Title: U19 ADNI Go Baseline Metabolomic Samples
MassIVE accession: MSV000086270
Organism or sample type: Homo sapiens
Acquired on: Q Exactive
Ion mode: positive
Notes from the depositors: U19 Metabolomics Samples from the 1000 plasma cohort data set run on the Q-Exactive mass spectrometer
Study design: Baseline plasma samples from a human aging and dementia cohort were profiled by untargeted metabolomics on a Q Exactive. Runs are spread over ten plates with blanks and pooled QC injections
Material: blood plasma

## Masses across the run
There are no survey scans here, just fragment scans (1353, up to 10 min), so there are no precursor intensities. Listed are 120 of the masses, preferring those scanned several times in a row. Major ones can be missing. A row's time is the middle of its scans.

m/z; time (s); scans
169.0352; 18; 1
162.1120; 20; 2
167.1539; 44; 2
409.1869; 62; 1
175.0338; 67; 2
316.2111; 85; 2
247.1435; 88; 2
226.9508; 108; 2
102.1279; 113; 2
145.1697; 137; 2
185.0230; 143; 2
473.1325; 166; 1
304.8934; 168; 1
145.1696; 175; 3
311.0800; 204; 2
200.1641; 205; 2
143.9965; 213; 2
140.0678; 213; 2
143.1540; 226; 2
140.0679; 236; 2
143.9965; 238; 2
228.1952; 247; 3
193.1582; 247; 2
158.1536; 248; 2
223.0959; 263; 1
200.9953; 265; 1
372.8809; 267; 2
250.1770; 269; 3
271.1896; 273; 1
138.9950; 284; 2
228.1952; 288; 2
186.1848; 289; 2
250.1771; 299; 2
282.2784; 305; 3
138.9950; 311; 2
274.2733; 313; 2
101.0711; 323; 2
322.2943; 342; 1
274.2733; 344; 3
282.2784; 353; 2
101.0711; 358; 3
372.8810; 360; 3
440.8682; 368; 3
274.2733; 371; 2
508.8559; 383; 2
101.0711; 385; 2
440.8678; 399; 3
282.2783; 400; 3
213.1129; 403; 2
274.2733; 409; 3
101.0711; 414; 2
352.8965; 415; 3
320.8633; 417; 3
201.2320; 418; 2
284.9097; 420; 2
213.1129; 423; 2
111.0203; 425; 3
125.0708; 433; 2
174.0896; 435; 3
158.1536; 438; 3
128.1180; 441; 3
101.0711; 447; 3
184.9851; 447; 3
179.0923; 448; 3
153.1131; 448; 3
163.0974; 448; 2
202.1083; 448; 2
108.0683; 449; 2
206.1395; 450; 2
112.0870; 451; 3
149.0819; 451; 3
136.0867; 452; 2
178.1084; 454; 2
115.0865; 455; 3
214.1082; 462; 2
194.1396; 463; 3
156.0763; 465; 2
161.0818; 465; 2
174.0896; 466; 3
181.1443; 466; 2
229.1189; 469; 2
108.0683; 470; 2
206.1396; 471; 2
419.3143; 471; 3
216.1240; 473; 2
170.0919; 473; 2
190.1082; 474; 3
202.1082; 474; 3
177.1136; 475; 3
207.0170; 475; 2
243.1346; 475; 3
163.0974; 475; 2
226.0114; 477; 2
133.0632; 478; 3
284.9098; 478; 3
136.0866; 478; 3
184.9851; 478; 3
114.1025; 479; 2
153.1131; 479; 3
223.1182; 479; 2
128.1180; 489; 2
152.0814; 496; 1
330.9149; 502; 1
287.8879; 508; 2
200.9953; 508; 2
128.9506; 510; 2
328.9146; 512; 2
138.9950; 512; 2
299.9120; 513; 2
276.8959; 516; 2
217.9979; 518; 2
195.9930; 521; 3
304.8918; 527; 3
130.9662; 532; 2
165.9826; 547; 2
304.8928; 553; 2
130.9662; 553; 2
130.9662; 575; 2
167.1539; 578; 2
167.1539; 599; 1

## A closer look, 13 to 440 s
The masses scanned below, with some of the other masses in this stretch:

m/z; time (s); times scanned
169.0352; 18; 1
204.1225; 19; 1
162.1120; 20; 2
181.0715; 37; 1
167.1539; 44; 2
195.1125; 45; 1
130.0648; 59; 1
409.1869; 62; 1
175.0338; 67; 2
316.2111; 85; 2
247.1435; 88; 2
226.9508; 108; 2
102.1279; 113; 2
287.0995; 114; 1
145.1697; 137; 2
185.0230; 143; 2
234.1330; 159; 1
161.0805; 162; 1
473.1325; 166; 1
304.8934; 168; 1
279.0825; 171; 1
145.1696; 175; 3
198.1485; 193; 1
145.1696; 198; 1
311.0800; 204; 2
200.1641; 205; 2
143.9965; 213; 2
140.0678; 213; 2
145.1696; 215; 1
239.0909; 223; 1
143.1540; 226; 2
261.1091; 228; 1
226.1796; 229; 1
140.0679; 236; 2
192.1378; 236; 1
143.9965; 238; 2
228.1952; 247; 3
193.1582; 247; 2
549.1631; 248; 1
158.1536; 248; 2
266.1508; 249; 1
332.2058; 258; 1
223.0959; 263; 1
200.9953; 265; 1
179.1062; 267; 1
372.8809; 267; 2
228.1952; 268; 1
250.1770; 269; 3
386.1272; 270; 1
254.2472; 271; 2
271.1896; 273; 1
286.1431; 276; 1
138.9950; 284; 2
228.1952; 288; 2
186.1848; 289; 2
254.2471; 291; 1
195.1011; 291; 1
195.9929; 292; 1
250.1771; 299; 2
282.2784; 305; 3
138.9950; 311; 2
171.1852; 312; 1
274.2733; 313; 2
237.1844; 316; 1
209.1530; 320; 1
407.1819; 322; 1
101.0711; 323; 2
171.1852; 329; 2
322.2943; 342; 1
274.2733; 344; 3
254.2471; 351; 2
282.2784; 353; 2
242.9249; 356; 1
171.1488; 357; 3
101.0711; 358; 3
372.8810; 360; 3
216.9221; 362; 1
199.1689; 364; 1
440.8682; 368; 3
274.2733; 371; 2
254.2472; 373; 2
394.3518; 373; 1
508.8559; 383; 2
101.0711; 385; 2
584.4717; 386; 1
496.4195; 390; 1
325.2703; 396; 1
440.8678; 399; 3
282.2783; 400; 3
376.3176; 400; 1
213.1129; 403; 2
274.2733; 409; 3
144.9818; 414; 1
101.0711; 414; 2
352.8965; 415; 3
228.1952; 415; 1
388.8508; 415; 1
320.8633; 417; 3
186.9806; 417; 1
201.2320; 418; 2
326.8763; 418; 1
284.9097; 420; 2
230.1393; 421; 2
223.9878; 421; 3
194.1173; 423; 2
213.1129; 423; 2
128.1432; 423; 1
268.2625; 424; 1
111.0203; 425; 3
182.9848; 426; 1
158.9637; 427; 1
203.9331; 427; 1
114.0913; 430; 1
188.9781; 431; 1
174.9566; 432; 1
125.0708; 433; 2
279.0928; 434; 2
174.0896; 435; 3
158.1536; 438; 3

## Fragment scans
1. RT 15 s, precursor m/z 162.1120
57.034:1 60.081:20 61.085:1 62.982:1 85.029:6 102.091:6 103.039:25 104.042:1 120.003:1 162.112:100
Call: The ion is C7H16NO3+.
Peaks: 60.081: C3H10N+ (C4H6O3 lost); 85.029: C4H5O2+; 102.091: C5H12NO+ (C2H4O2 lost); 103.039: C4H7O3+ (C3H9N lost); 162.112: C7H16NO3+ precursor

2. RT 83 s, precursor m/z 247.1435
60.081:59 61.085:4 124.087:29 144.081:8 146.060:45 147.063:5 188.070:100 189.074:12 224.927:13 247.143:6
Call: Level 2: Hypaphorine | C14H18N2O2 | [M+H]+ | C[N+](C)(C)C(Cc1c[nH]c2ccccc12)C(=O)[O-].
Peaks: 60.081: C3H10N+ protonated trimethylamine; 144.081: C10H10N+ (C4H9NO2 lost); 146.060: C9H8NO+ (C5H11NO lost); 188.070: C11H10NO2+ (C3H9N lost); 247.143: C14H19N2O2+ precursor

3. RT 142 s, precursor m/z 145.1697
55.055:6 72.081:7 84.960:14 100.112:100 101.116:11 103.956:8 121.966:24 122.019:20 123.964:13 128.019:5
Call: C8H21N2+; most likely C8H20N2 as [M+H]+. No structure assigned.
Possible structures for C8H20N2 [M+H]+ (probability): 28% N,N'-diethylbutane-1,4-diamine, CCNCCCCNCC; 72% other
Peaks: 55.055: C4H7+; 72.081: C4H10N+ (C4H11N lost); 100.112: C6H14N+ (C2H7N lost)

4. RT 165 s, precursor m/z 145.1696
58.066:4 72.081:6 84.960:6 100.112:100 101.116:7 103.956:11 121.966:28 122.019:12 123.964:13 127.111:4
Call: C8H21N2+; most likely C8H20N2 as [M+H]+. No structure assigned. Likely class: Organonitrogen compounds.
Possible structures for C8H20N2 [M+H]+ (probability): 28% N,N'-diethylbutane-1,4-diamine, CCNCCCCNCC; 72% other
Peaks: 58.066: C3H8N+ (C5H13N lost); 72.081: C4H10N+ (C4H11N lost); 100.112: C6H14N+ (C2H7N lost)

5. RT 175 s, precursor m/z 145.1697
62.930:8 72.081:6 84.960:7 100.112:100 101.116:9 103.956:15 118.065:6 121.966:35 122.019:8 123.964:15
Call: C8H21N2+; most likely C8H20N2 as [M+H]+. No structure assigned.
Possible structures for C8H20N2 [M+H]+ (probability): 28% N,N'-diethylbutane-1,4-diamine, CCNCCCCNCC; 72% other
Peaks: 72.081: C4H10N+ (C4H11N lost); 100.112: C6H14N+ (C2H7N lost)

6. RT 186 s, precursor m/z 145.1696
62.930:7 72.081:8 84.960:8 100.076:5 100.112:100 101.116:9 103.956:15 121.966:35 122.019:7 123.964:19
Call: C8H21N2+; most likely C8H20N2 as [M+H]+. No structure assigned. Likely class: Organonitrogen compounds.
Possible structures for C8H20N2 [M+H]+ (probability): 27% N,N'-diethylbutane-1,4-diamine, CCNCCCCNCC; 73% other
Peaks: 72.081: C4H10N+ (C4H11N lost); 100.112: C6H14N+ (C2H7N lost)

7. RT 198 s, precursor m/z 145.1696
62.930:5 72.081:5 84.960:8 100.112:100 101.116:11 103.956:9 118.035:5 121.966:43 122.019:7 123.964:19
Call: C8H21N2+; most likely C8H20N2 as [M+H]+. No structure assigned. Likely class: Organonitrogen compounds.
Possible structures for C8H20N2 [M+H]+ (probability): 28% N,N'-diethylbutane-1,4-diamine, CCNCCCCNCC; 72% other
Peaks: 72.081: C4H10N+ (C4H11N lost); 100.112: C6H14N+ (C2H7N lost)

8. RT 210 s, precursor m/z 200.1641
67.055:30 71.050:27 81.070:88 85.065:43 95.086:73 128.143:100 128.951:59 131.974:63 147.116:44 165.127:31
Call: The ion is C11H22NO2+.
Peaks: 67.055: C5H7+ (C6H15NO2 lost); 71.050: C4H7O+ (C7H15NO lost); 81.070: C6H9+ (C5H13NO2 lost); 85.065: C5H9O+ (C6H13NO lost); 95.086: C7H11+ (C4H11NO2 lost); 147.116: C11H15+ (2 H2O + NH3 lost); 165.127: C11H17O+ (H2O + NH3 lost)

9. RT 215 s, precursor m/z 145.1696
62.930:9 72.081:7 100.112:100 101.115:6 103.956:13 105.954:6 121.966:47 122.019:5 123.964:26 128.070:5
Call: C8H21N2+; most likely C8H20N2 as [M+H]+. No structure assigned. Likely class: Organonitrogen compounds.
Peaks: 72.081: C4H10N+ (C4H11N lost); 100.112: C6H14N+ (C2H7N lost)

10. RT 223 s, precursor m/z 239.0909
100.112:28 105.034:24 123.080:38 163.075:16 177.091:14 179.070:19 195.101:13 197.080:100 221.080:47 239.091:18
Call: The ion is C12H15O5+.
Peaks: 105.034: C7H5O+ (C5H10O4 lost); 123.080: C8H11O+ (C4H4O4 lost); 163.075: C10H11O2+ (C2H4O3 lost); 177.091: C11H13O2+ (CH2O3 lost); 179.070: C10H11O3+ (C2H4O2 lost); 195.101: C11H15O3+ (CO2 lost); 197.080: C10H13O4+ (C2H2O lost); 221.080: C12H13O4+ (H2O lost); 239.091: C12H15O5+ precursor

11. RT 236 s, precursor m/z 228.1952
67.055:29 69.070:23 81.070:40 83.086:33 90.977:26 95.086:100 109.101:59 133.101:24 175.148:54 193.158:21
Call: The ion is C13H26NO2+.
Peaks: 67.055: C5H7+ (C8H19NO2 lost); 69.070: C5H9+ (C8H17NO2 lost); 81.070: C6H9+ (C7H17NO2 lost); 83.086: C6H11+ (C7H15NO2 lost); 95.086: C7H11+ (C6H15NO2 lost); 109.101: C8H13+ (C5H13NO2 lost); 133.101: C10H13+; 175.148: C13H19+ (2 H2O + NH3 lost); 193.158: C13H21O+ (H2O + NH3 lost)

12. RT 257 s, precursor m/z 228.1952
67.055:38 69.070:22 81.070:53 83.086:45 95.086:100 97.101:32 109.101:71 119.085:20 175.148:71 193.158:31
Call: The ion is C13H26NO2+.
Peaks: 67.055: C5H7+ (C8H19NO2 lost); 69.070: C5H9+ (C8H17NO2 lost); 81.070: C6H9+ (C7H17NO2 lost); 83.086: C6H11+ (C7H15NO2 lost); 95.086: C7H11+ (C6H15NO2 lost); 97.101: C7H13+ (C6H13NO2 lost); 109.101: C8H13+ (C5H13NO2 lost); 119.085: C9H11+; 175.148: C13H19+ (2 H2O + NH3 lost); 193.158: C13H21O+ (H2O + NH3 lost)

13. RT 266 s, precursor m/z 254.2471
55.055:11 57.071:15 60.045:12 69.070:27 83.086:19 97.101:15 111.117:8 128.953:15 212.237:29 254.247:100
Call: The ion is C16H32NO+.
Possible structures (probability): 12% N-[(Z)-tetradec-9-enyl]acetamide, CCCCC=CCCCCCCCCNC(C)=O as [M+H]+; 7% N-(3-hydroxytetradecan-2-yl)acetamide, CCCCCCCCCCCC(O)C(C)NC(C)=O as [M+H-H2O]+; 81% other
Peaks: 55.055: C4H7+ (C12H25NO lost); 57.071: C4H9+ (C12H23NO lost); 60.045: C2H6NO+ (C14H26 lost); 69.070: C5H9+ (C11H23NO lost); 83.086: C6H11+ (C10H21NO lost); 97.101: C7H13+ (C9H19NO lost); 111.117: C8H15+ (C8H17NO lost); 212.237: C14H30N+ (C2H2O lost); 254.247: C16H32NO+ precursor

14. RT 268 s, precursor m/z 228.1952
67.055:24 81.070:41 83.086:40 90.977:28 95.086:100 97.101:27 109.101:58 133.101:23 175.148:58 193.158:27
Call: The ion is C13H26NO2+. Likely class: Fatty Acyls.
Peaks: 67.055: C5H7+ (C8H19NO2 lost); 81.070: C6H9+ (C7H17NO2 lost); 83.086: C6H11+ (C7H15NO2 lost); 95.086: C7H11+ (C6H15NO2 lost); 97.101: C7H13+ (C6H13NO2 lost); 109.101: C8H13+ (C5H13NO2 lost); 133.101: C10H13+; 175.148: C13H19+ (2 H2O + NH3 lost); 193.158: C13H21O+ (H2O + NH3 lost)

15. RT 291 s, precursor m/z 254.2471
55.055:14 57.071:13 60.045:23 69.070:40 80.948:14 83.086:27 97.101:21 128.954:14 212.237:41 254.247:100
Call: The ion is C16H32NO+.
Possible structures (probability): 12% N-[(Z)-tetradec-9-enyl]acetamide, CCCCC=CCCCCCCCCNC(C)=O as [M+H]+; 7% N-(3-hydroxytetradecan-2-yl)acetamide, CCCCCCCCCCCC(O)C(C)NC(C)=O as [M+H-H2O]+; 81% other
Peaks: 55.055: C4H7+ (C12H25NO lost); 57.071: C4H9+ (C12H23NO lost); 60.045: C2H6NO+ (C14H26 lost); 69.070: C5H9+ (C11H23NO lost); 83.086: C6H11+ (C10H21NO lost); 97.101: C7H13+ (C9H19NO lost); 212.237: C14H30N+ (C2H2O lost); 254.247: C16H32NO+ precursor

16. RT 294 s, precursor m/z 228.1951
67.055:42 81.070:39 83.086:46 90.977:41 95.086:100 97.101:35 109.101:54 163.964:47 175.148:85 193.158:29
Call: The ion is C13H26NO2+.
Peaks: 67.055: C5H7+ (C8H19NO2 lost); 81.070: C6H9+ (C7H17NO2 lost); 83.086: C6H11+ (C7H15NO2 lost); 95.086: C7H11+ (C6H15NO2 lost); 97.101: C7H13+ (C6H13NO2 lost); 109.101: C8H13+ (C5H13NO2 lost); 175.148: C13H19+ (2 H2O + NH3 lost); 193.158: C13H21O+ (H2O + NH3 lost)

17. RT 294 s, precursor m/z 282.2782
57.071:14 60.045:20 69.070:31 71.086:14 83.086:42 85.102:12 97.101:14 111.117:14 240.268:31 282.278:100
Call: The ion is C18H36NO+.
Possible structures (probability): 44% N-[(E)-hexadec-2-enyl]acetamide, CCCCCCCCCCCCCC=CCNC(C)=O as [M+H]+; 8% N-[(2S,3R)-3-hydroxyhexadecan-2-yl]acetamide, CCCCCCCCCCCCCC(O)C(C)NC(C)=O as [M+H-H2O]+; 48% other
Peaks: 57.071: C4H9+; 60.045: C2H6NO+; 69.070: C5H9+; 71.086: C5H11+; 83.086: C6H11+ (C12H25NO lost); 85.102: C6H13+ (C12H23NO lost); 97.101: C7H13+ (C11H23NO lost); 111.117: C8H15+ (C10H21NO lost); 240.268: C16H34N+ (C2H2O lost); 282.278: C18H36NO+ precursor

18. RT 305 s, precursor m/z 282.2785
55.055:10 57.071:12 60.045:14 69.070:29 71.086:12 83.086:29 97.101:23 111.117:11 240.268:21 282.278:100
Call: The ion is C18H36NO+.
Possible structures (probability): 44% N-[(E)-hexadec-2-enyl]acetamide, CCCCCCCCCCCCCC=CCNC(C)=O as [M+H]+; 8% N-[(2S,3R)-3-hydroxyhexadecan-2-yl]acetamide, CCCCCCCCCCCCCC(O)C(C)NC(C)=O as [M+H-H2O]+; 48% other
Peaks: 55.055: C4H7+; 57.071: C4H9+; 60.045: C2H6NO+; 69.070: C5H9+; 71.086: C5H11+; 83.086: C6H11+ (C12H25NO lost); 97.101: C7H13+ (C11H23NO lost); 111.117: C8H15+ (C10H21NO lost); 240.268: C16H34N+ (C2H2O lost); 282.278: C18H36NO+ precursor

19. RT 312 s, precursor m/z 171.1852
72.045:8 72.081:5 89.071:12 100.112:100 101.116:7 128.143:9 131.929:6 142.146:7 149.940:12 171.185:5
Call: C10H23N2+; most likely C10H22N2 as [M+H]+. No structure assigned.
Peaks: 72.081: C4H10N+ (C6H13N lost); 100.112: C6H14N+ (C4H9N lost); 128.143: C8H18N+ (C2H5N lost); 171.185: C10H23N2+ precursor

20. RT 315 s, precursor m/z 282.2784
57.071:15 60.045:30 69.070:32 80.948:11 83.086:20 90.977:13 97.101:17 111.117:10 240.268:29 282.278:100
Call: The ion is C18H36NO+.
Possible structures (probability): 44% N-[(E)-hexadec-2-enyl]acetamide, CCCCCCCCCCCCCC=CCNC(C)=O as [M+H]+; 8% N-[(2S,3R)-3-hydroxyhexadecan-2-yl]acetamide, CCCCCCCCCCCCCC(O)C(C)NC(C)=O as [M+H-H2O]+; 48% other
Peaks: 57.071: C4H9+; 60.045: C2H6NO+; 69.070: C5H9+; 83.086: C6H11+ (C12H25NO lost); 97.101: C7H13+ (C11H23NO lost); 111.117: C8H15+ (C10H21NO lost); 240.268: C16H34N+ (C2H2O lost); 282.278: C18H36NO+ precursor

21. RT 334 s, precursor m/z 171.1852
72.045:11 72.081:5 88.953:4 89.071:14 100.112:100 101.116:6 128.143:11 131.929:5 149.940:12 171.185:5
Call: C10H23N2+; most likely C10H22N2 as [M+H]+. No structure assigned.
Peaks: 72.081: C4H10N+ (C6H13N lost); 100.112: C6H14N+ (C4H9N lost); 128.143: C8H18N+ (C2H5N lost); 171.185: C10H23N2+ precursor

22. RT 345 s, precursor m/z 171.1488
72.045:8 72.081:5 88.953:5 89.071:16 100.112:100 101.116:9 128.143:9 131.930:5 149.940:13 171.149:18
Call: C9H19N2O+; most likely C9H18N2O as [M+H]+. No structure assigned.
Possible structures for C9H18N2O [M+H]+ (probability): 21% 2-amino-N-cyclohexylpropanamide, CC(N)C(=O)NC1CCCCC1; 79% other
Peaks: 72.045: C3H6NO+ (C6H13N lost); 72.081: C4H10N+ (C5H9NO lost); 89.071: C3H9N2O+ (C6H10 lost); 100.112: C6H14N+ (C3H5NO lost); 128.143: C8H18N+ (HNCO lost); 171.149: C9H19N2O+ precursor

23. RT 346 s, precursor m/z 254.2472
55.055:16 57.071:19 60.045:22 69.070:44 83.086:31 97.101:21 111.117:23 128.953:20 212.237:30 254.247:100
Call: The ion is C16H32NO+.
Possible structures (probability): 12% N-[(Z)-tetradec-9-enyl]acetamide, CCCCC=CCCCCCCCCNC(C)=O as [M+H]+; 7% N-(3-hydroxytetradecan-2-yl)acetamide, CCCCCCCCCCCC(O)C(C)NC(C)=O as [M+H-H2O]+; 81% other
Peaks: 55.055: C4H7+ (C12H25NO lost); 57.071: C4H9+ (C12H23NO lost); 60.045: C2H6NO+ (C14H26 lost); 69.070: C5H9+ (C11H23NO lost); 83.086: C6H11+ (C10H21NO lost); 97.101: C7H13+ (C9H19NO lost); 111.117: C8H15+ (C8H17NO lost); 212.237: C14H30N+ (C2H2O lost); 254.247: C16H32NO+ precursor

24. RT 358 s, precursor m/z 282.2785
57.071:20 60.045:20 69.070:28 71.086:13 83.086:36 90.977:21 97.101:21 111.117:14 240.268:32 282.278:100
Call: The ion is C18H36NO+.
Possible structures (probability): 8% CCCCCCC=CCCCCCCCCNC(C)=O as [M+H]+ (in silico); 4% N-[(2S,3R)-3-hydroxyhexadecan-2-yl]acetamide, CCCCCCCCCCCCCC(O)C(C)NC(C)=O as [M+H-H2O]+; 88% other
Peaks: 57.071: C4H9+; 60.045: C2H6NO+; 69.070: C5H9+; 71.086: C5H11+; 83.086: C6H11+ (C12H25NO lost); 97.101: C7H13+ (C11H23NO lost); 111.117: C8H15+ (C10H21NO lost); 240.268: C16H34N+ (C2H2O lost); 282.278: C18H36NO+ precursor

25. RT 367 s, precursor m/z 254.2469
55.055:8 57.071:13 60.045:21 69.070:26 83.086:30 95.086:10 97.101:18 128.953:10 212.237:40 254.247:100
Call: The ion is C16H32NO+.
Possible structures (probability): 12% N-[(Z)-tetradec-9-enyl]acetamide, CCCCC=CCCCCCCCCNC(C)=O as [M+H]+; 7% N-(3-hydroxytetradecan-2-yl)acetamide, CCCCCCCCCCCC(O)C(C)NC(C)=O as [M+H-H2O]+; 81% other
Peaks: 55.055: C4H7+ (C12H25NO lost); 57.071: C4H9+ (C12H23NO lost); 60.045: C2H6NO+ (C14H26 lost); 69.070: C5H9+ (C11H23NO lost); 83.086: C6H11+ (C10H21NO lost); 95.086: C7H11+ (C9H21NO lost); 97.101: C7H13+ (C9H19NO lost); 212.237: C14H30N+ (C2H2O lost); 254.247: C16H32NO+ precursor

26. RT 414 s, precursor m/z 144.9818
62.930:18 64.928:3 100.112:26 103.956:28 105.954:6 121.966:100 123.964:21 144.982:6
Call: Reads as inorganic or metal-containing ion.

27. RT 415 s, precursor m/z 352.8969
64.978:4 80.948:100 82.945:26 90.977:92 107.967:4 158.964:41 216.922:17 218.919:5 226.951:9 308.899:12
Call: Reads as inorganic or metal-containing ion.

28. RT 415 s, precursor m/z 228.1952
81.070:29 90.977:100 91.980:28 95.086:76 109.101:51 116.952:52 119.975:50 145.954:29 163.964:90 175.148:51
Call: Ion formula probably C13H26NO2+. Much of the strong signal is not assigned to this ion.

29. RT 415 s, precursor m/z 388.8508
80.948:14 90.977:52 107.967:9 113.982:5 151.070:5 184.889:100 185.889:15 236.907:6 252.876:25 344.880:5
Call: Reads as inorganic or metal-containing ion.

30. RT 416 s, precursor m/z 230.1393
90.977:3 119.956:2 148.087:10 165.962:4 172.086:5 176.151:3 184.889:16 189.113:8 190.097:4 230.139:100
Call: The ion is C12H16N5+. A better scan would help confirm this.

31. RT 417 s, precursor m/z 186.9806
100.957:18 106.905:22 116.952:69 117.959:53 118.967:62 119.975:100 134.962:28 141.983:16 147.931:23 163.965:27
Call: Reads as inorganic or metal-containing ion.

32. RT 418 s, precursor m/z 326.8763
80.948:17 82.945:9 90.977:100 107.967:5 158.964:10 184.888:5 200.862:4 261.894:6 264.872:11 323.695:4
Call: Reads as inorganic or metal-containing ion.

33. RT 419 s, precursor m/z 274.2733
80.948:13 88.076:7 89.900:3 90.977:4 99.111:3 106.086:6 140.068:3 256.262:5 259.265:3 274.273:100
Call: The ion is C16H36NO2+. A better scan would help confirm this.

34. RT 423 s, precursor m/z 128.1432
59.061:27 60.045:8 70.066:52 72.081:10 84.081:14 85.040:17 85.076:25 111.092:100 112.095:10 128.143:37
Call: C8H18N+; most likely C8H17N as [M+H]+. No structure assigned. Much of the strong signal is not assigned to this ion.

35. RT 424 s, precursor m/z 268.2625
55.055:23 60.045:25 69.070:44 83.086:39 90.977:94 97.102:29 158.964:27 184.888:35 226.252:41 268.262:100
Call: Ion formula probably C17H34NO+.
Possible structures for C17H33NO [M+H]+ (probability): 37% N-[(E)-pentadec-2-enyl]acetamide, CCCCCCCCCCCCC=CCNC(C)=O; 63% other
Peaks: 55.055: C4H7+; 60.045: C2H6NO+; 69.070: C5H9+ (C12H25NO lost); 83.086: C6H11+ (C11H23NO lost); 97.102: C7H13+ (C10H21NO lost); 226.252: C15H32N+ (C2H2O lost); 268.262: C17H34NO+ precursor

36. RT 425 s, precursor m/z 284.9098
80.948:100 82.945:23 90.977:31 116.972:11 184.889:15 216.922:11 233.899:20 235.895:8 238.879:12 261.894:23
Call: Reads as inorganic or metal-containing ion.

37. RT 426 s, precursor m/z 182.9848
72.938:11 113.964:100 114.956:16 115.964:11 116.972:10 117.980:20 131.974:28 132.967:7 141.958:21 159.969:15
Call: Reads as inorganic or metal-containing ion.

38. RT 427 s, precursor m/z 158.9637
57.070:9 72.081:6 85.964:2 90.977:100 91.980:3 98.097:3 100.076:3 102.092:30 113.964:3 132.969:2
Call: Reads as salt cluster ion.

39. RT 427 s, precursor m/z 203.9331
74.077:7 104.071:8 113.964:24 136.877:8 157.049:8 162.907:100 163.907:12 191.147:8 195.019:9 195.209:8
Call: Reads as inorganic or metal-containing ion. A better scan would help confirm this.

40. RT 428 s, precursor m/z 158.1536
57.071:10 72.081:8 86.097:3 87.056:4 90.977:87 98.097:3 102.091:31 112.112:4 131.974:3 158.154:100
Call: C9H20NO+; most likely C9H19NO as [M+H]+. No structure assigned.

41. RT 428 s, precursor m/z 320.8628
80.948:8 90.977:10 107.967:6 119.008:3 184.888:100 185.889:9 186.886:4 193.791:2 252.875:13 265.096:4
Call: Reads as inorganic or metal-containing ion.

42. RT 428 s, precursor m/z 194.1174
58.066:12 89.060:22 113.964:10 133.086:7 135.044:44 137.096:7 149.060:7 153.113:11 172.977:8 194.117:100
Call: Ion formula probably C11H16NO2+.
Peaks: 58.066: C3H8N+ (C8H8O2 lost); 135.044: C8H7O2+ (C3H9N lost); 137.096: C9H13O+ (C2H3NO lost); 149.060: C9H9O2+ (C2H7N lost); 194.117: C11H16NO2+ precursor

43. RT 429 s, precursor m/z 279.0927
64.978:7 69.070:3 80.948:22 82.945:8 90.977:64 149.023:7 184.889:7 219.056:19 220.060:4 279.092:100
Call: The ion is C18H16OP+. A better scan would help confirm this. Much of the strong signal is not assigned to this ion.

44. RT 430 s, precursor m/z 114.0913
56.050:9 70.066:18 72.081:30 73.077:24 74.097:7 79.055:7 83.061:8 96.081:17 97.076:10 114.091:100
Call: C6H12NO+; most likely C6H11NO as [M+H]+. No structure assigned.
Peaks: 56.050: C3H6N+ (C3H6O lost); 70.066: C4H8N+ (C2H4O lost); 72.081: C4H10N+ (C2H2O lost); 79.055: C6H7+ (H2O + NH3 lost); 96.081: C6H10N+ (H2O lost); 114.091: C6H12NO+ precursor

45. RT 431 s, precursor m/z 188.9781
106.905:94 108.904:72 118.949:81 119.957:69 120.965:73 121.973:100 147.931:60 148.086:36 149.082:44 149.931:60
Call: Reads as inorganic or metal-containing ion.

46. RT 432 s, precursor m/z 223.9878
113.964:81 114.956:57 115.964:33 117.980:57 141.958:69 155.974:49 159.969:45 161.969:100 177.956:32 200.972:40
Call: Reads as inorganic or metal-containing ion.

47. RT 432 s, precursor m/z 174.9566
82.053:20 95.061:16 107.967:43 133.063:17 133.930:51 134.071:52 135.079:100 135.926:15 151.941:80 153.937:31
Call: Reads as inorganic or metal-containing ion. A better scan would help confirm this.

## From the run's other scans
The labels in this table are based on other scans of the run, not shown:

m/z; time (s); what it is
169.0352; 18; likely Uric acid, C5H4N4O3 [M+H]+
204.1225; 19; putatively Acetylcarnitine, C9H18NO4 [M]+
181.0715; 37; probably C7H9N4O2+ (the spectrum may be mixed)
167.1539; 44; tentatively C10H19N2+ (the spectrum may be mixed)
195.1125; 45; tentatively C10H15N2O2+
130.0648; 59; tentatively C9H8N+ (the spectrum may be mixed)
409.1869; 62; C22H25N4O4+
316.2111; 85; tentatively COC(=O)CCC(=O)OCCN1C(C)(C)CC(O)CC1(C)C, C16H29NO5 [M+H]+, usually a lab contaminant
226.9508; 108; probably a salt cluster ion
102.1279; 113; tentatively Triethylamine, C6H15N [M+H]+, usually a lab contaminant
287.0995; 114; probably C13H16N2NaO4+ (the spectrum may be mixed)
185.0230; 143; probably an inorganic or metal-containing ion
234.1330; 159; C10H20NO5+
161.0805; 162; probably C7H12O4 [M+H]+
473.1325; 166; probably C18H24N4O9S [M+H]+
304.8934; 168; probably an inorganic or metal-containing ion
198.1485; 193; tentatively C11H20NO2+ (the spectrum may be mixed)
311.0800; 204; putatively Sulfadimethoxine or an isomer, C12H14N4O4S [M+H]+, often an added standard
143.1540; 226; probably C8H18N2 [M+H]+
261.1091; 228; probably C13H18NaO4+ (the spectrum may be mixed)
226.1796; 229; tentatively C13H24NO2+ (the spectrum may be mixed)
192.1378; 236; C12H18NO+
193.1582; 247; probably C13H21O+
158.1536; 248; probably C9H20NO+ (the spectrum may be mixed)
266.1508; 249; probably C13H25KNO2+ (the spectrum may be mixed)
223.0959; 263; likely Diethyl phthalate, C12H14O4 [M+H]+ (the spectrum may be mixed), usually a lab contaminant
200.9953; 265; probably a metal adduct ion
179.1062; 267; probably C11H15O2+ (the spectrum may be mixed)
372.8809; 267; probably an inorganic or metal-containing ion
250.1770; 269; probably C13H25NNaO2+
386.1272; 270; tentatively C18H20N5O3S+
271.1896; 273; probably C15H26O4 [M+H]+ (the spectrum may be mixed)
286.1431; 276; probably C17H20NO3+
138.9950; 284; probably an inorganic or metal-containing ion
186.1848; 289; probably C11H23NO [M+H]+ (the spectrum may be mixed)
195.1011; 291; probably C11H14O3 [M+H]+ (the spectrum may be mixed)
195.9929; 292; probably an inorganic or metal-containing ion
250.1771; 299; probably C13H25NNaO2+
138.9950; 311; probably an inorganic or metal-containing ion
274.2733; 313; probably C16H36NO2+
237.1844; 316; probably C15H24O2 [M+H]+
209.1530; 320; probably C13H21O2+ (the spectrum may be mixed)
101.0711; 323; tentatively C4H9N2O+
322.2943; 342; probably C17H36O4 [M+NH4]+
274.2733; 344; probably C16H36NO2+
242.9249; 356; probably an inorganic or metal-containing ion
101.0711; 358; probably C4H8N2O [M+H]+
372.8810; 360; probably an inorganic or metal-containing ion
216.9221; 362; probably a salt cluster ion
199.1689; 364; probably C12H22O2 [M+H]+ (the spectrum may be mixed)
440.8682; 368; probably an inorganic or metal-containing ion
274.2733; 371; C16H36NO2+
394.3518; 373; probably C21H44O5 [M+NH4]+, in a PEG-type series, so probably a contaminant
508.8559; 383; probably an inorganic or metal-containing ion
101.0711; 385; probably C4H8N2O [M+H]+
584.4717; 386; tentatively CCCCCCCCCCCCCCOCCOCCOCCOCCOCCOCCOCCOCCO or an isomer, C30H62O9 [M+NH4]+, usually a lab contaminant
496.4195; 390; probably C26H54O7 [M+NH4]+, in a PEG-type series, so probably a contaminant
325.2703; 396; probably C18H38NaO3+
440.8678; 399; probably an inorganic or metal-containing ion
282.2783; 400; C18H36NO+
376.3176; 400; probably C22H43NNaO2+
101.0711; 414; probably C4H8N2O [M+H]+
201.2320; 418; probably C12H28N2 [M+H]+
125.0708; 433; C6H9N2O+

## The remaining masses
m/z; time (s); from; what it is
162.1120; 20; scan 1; C7H16NO3+
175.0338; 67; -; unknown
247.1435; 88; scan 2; putatively Hypaphorine, C14H18N2O2 [M+H]+
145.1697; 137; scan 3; probably C8H20N2 [M+H]+
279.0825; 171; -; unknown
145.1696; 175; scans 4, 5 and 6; probably C8H20N2 [M+H]+
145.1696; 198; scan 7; probably C8H20N2 [M+H]+
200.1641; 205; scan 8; C11H22NO2+
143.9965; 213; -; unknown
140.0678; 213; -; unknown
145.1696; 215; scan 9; probably C8H20N2 [M+H]+
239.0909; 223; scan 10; C12H15O5+
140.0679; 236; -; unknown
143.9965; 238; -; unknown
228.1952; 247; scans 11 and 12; C13H26NO2+
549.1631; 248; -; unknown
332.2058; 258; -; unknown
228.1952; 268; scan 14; C13H26NO2+
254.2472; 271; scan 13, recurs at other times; C16H32NO+ (perhaps background, or a peak's tail)
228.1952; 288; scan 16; C13H26NO2+
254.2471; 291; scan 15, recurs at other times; C16H32NO+ (perhaps background, or a peak's tail)
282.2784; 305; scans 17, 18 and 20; C18H36NO+
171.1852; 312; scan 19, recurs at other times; probably C10H22N2 [M+H]+ (perhaps background, or a peak's tail)
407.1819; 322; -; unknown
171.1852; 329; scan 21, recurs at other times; probably C10H22N2 [M+H]+ (perhaps background, or a peak's tail)
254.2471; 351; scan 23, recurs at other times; C16H32NO+ (perhaps background, or a peak's tail)
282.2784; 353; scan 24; C18H36NO+
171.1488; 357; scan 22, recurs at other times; probably C9H18N2O [M+H]+ (perhaps background, or a peak's tail)
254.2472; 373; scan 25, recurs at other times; C16H32NO+ (perhaps background, or a peak's tail)
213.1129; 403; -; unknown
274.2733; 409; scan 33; probably C16H36NO2+
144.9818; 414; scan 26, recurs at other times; probably an inorganic or metal-containing ion (perhaps background, or a peak's tail)
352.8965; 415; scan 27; probably an inorganic or metal-containing ion
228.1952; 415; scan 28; tentatively C13H26NO2+ (the spectrum may be mixed)
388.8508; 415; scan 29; probably an inorganic or metal-containing ion
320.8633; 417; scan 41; probably an inorganic or metal-containing ion
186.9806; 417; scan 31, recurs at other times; probably an inorganic or metal-containing ion (perhaps background, or a peak's tail)
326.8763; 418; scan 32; probably an inorganic or metal-containing ion
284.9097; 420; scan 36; probably an inorganic or metal-containing ion
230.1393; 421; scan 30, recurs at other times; probably C12H16N5+ (perhaps background, or a peak's tail)
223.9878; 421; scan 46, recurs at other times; probably an inorganic or metal-containing ion (perhaps background, or a peak's tail)
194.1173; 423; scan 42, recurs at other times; tentatively C11H16NO2+ (perhaps background, or a peak's tail)
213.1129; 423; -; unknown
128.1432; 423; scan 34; probably C8H17N [M+H]+ (the spectrum may be mixed)
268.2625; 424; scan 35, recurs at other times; tentatively C17H34NO+ (perhaps background, or a peak's tail)
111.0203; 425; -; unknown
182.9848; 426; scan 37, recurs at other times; probably an inorganic or metal-containing ion (perhaps background, or a peak's tail)
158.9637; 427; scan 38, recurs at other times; probably a salt cluster ion (perhaps background, or a peak's tail)
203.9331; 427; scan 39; probably an inorganic or metal-containing ion
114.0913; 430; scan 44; probably C6H11NO [M+H]+
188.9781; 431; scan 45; probably an inorganic or metal-containing ion
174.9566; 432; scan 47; probably an inorganic or metal-containing ion
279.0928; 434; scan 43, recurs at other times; probably C18H16OP+ (the spectrum may be mixed) (perhaps background, or a peak's tail)
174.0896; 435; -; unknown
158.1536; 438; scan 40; probably C9H19NO [M+H]+